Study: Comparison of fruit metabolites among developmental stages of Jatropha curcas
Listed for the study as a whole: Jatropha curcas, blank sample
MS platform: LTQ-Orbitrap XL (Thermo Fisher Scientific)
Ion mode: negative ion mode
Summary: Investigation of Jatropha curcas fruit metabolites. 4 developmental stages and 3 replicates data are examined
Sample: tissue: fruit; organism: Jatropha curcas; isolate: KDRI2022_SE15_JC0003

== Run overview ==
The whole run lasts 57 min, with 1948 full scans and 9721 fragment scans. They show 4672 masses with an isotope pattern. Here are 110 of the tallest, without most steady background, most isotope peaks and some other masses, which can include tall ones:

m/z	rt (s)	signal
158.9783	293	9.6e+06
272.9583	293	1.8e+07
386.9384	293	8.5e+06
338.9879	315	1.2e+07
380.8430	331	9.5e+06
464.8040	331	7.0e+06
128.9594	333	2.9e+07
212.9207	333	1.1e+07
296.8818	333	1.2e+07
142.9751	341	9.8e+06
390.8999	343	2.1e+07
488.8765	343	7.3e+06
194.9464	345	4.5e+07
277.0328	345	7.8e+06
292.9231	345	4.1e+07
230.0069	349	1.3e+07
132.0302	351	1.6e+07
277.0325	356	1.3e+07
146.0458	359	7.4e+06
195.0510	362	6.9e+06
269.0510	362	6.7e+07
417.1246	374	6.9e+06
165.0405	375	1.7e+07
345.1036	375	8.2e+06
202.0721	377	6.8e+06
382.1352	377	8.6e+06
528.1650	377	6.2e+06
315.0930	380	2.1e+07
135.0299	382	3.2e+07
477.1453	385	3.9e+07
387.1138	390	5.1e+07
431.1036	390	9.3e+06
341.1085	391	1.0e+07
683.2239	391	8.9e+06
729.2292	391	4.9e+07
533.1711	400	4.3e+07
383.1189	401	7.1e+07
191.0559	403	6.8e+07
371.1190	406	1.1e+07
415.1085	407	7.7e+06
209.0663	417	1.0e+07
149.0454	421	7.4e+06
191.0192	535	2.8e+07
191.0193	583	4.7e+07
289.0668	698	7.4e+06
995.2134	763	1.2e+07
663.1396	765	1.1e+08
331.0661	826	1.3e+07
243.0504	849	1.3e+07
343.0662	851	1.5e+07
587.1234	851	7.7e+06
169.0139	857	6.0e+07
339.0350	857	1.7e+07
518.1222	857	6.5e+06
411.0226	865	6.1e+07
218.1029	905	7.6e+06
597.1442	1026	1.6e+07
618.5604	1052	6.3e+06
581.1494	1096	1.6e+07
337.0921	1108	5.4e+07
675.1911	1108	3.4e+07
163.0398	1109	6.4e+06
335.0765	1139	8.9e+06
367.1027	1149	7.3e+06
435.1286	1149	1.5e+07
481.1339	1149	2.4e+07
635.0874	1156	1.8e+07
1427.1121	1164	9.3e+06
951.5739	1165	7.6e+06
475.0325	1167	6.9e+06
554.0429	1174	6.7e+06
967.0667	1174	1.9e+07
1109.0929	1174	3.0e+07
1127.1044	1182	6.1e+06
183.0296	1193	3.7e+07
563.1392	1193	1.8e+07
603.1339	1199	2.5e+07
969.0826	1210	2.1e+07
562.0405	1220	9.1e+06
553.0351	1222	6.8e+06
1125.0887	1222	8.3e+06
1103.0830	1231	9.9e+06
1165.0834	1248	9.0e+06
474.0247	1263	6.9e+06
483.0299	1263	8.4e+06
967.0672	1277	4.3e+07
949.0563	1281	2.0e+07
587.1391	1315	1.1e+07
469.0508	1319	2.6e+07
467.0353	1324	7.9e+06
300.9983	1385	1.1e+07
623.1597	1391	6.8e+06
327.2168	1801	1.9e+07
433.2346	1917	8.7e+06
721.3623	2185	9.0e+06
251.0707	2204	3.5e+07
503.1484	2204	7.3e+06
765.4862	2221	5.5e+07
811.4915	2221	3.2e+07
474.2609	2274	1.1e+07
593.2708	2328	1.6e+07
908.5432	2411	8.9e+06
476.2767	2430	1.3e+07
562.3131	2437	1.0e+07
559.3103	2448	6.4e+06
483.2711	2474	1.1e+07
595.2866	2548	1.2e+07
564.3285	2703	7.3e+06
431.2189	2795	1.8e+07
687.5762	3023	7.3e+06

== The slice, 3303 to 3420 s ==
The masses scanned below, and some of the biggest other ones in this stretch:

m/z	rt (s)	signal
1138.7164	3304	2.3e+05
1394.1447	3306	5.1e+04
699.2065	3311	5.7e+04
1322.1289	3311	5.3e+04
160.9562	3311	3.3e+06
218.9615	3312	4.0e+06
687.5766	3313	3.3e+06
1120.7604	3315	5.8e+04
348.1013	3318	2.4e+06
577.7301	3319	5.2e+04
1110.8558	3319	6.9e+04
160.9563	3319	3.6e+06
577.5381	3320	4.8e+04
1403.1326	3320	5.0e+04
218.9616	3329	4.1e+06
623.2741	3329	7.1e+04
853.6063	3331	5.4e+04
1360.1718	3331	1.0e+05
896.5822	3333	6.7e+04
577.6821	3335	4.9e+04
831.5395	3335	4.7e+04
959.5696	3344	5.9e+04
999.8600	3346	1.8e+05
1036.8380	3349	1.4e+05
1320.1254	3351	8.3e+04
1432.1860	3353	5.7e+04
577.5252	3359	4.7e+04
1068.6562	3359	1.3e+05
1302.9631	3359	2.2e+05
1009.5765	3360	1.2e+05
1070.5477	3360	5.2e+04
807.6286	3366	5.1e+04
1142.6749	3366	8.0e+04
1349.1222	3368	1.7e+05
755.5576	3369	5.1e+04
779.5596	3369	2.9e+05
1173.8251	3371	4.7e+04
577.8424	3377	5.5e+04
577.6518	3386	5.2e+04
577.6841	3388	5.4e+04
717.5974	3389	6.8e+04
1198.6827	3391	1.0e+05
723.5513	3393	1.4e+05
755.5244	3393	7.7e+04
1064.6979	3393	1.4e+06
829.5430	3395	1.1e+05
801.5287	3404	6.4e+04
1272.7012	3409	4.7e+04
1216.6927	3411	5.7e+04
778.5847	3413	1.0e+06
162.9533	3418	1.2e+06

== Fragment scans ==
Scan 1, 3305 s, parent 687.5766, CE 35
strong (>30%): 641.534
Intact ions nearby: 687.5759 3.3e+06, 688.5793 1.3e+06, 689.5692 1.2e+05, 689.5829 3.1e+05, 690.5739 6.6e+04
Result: Reads as inorganic or metal-containing ion. A better scan would help confirm this.

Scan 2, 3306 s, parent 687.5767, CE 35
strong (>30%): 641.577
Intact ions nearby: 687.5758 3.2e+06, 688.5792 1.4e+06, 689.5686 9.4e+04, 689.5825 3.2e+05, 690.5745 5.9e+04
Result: Reads as inorganic or metal-containing ion. A better scan would help confirm this.

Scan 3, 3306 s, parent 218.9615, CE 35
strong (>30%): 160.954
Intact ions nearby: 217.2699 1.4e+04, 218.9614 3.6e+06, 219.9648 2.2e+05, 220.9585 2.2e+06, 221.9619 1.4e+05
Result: Tentatively 2,4-Dichlorophenoxyacetic acid, O=C(O)COc1ccc(Cl)cc1Cl (C8H6Cl2O3, [M-H]-). Some main peaks are unassigned, so the spectrum may be mixed.

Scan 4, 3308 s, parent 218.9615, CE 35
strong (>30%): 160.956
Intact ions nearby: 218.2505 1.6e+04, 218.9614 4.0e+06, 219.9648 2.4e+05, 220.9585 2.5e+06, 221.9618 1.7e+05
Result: Tentatively 2,4-Dichlorophenoxyacetic acid, O=C(O)COc1ccc(Cl)cc1Cl or a related isomer (C8H6Cl2O3, [M-H]-). Likely class: Benzene and substituted derivatives.
Chance of each structure for C8H6Cl2O3 [M-H]-: 2,4-Dichlorophenoxyacetic acid, O=C(O)COc1ccc(Cl)cc1Cl (0.35); something else (0.65)
Fragment ions: 160.956 C6H3Cl2O- (C2H2O2 lost)

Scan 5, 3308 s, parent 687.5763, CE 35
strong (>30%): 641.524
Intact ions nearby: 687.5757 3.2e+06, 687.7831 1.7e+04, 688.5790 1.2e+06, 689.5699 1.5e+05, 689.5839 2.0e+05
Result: Reads as inorganic or metal-containing ion. A better scan would help confirm this.

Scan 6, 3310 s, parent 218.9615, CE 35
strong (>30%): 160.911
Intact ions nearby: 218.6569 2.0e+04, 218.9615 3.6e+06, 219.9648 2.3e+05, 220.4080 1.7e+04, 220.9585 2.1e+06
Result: Tentative composition C8H5Cl2O3-. A better scan would help confirm this. Some main peaks are unassigned, so the spectrum may be mixed.

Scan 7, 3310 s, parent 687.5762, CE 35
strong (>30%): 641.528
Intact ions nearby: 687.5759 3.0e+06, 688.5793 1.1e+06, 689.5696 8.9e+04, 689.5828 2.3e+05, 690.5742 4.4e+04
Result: Reads as inorganic or metal-containing ion. A better scan would help confirm this.

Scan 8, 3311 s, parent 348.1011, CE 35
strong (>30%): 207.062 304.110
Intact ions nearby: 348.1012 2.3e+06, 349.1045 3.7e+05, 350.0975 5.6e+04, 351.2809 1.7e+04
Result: [M-H]- of C16H19N3O4S; probably Ampicillin, CC1(C)SC2C(NC(=O)C(N)c3ccccc3)C(=O)N2C1C(=O)O or a near isomer. Some main peaks are unassigned, so the spectrum may be mixed.

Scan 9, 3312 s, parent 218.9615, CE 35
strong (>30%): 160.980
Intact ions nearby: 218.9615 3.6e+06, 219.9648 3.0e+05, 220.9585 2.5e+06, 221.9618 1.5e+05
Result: Tentative composition C8H5Cl2O3-. Some main peaks are unassigned, so the spectrum may be mixed.

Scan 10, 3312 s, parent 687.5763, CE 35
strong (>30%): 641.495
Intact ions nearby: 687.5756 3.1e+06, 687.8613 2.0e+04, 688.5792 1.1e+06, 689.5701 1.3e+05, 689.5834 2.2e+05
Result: Reads as inorganic or metal-containing ion. A better scan would help confirm this.

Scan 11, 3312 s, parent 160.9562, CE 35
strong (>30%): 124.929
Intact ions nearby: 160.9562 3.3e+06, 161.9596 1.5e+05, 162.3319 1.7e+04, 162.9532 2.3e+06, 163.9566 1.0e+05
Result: Composition C6H3Cl2O-; not identified further. May be an in-source fragment. Some main peaks are unassigned, so the spectrum may be mixed.

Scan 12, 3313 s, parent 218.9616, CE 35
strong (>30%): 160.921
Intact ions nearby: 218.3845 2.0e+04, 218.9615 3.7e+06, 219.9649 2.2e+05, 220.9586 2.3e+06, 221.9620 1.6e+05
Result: Tentative composition C8H5Cl2O3-. A better scan would help confirm this. Some main peaks are unassigned, so the spectrum may be mixed.

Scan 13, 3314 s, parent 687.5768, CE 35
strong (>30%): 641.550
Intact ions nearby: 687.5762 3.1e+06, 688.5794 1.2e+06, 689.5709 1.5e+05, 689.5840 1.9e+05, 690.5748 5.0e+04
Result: Reads as inorganic or metal-containing ion. A better scan would help confirm this.

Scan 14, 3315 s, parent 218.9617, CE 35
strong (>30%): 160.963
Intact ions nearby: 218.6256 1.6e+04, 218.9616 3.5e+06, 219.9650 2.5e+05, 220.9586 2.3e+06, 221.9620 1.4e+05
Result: Composition C8H5Cl2O3-; not identified further. A better scan would help confirm this. Some main peaks are unassigned, so the spectrum may be mixed.

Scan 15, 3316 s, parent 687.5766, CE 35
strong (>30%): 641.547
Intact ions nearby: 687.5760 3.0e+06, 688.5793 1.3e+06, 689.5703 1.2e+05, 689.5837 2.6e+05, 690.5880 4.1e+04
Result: Reads as inorganic or metal-containing ion. A better scan would help confirm this.

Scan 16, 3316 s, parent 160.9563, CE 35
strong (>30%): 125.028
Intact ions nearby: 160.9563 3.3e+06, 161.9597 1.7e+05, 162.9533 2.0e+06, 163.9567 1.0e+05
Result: Tentative composition C6H3Cl2O-. May be an in-source fragment. Some main peaks are unassigned, so the spectrum may be mixed.

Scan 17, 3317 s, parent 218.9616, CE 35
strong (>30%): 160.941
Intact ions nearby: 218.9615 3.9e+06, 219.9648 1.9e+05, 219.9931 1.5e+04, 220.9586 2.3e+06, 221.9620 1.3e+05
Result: Composition C8H5Cl2O3-; not identified further. A better scan would help confirm this. Some main peaks are unassigned, so the spectrum may be mixed.

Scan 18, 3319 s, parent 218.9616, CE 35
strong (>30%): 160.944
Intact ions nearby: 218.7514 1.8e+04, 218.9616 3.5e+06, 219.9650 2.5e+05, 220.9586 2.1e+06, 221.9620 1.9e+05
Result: Tentative composition C8H5Cl2O3-. A better scan would help confirm this. Some main peaks are unassigned, so the spectrum may be mixed.

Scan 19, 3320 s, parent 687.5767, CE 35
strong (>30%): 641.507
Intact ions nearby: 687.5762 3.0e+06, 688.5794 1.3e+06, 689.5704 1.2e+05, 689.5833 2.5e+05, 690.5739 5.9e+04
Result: Reads as inorganic or metal-containing ion. A better scan would help confirm this.

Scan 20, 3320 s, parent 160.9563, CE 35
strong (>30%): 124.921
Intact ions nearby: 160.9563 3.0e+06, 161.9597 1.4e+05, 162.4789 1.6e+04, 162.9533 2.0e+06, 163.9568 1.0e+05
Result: Tentative composition C6H3Cl2O-. May be an in-source fragment. Some main peaks are unassigned, so the spectrum may be mixed.

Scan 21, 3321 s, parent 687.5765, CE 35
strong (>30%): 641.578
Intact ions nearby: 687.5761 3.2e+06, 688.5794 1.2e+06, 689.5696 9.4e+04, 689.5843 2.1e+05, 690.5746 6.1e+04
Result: Reads as inorganic or metal-containing ion. A better scan would help confirm this.

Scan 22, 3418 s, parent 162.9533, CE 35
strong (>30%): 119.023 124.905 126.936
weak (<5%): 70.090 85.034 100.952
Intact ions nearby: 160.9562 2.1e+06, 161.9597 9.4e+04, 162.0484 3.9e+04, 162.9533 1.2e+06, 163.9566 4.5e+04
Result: Reads as inorganic or metal-containing ion.

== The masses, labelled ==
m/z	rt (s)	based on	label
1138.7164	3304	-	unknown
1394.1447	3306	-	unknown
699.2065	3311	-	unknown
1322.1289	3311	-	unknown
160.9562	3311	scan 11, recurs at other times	probably C6H3Cl2O- (the spectrum may be mixed) (perhaps background, or a peak's tail)
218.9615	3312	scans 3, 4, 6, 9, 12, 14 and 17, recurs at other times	tentatively 2,4-Dichlorophenoxyacetic acid, C8H6Cl2O3 [M-H]- (the spectrum may be mixed) (perhaps background, or a peak's tail)
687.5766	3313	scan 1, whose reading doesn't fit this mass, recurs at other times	unknown (perhaps background, or a peak's tail)
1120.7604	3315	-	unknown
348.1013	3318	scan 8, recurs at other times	likely Ampicillin or an isomer, C16H19N3O4S [M-H]- (the spectrum may be mixed) (perhaps background, or a peak's tail)
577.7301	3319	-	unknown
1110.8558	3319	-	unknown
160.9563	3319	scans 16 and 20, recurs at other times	tentatively C6H3Cl2O- (the spectrum may be mixed) (perhaps background, or a peak's tail)
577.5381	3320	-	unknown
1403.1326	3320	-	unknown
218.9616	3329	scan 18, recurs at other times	tentatively C8H5Cl2O3- (the spectrum may be mixed) (perhaps background, or a peak's tail)
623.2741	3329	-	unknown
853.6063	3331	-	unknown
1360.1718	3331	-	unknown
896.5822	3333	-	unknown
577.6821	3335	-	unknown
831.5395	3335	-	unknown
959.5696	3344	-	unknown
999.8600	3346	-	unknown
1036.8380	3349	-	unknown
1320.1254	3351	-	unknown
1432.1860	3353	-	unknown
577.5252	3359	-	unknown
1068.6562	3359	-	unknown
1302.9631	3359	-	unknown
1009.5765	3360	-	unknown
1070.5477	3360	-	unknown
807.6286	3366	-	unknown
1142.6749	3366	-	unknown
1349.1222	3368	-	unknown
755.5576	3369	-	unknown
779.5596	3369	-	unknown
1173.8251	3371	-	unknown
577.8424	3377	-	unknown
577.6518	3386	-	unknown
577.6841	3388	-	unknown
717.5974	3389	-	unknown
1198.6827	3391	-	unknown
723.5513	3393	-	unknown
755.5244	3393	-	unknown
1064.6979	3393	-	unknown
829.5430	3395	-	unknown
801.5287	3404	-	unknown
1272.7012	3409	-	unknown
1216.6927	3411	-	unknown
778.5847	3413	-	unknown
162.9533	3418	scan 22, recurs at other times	probably an inorganic or metal-containing ion (perhaps background, or a peak's tail)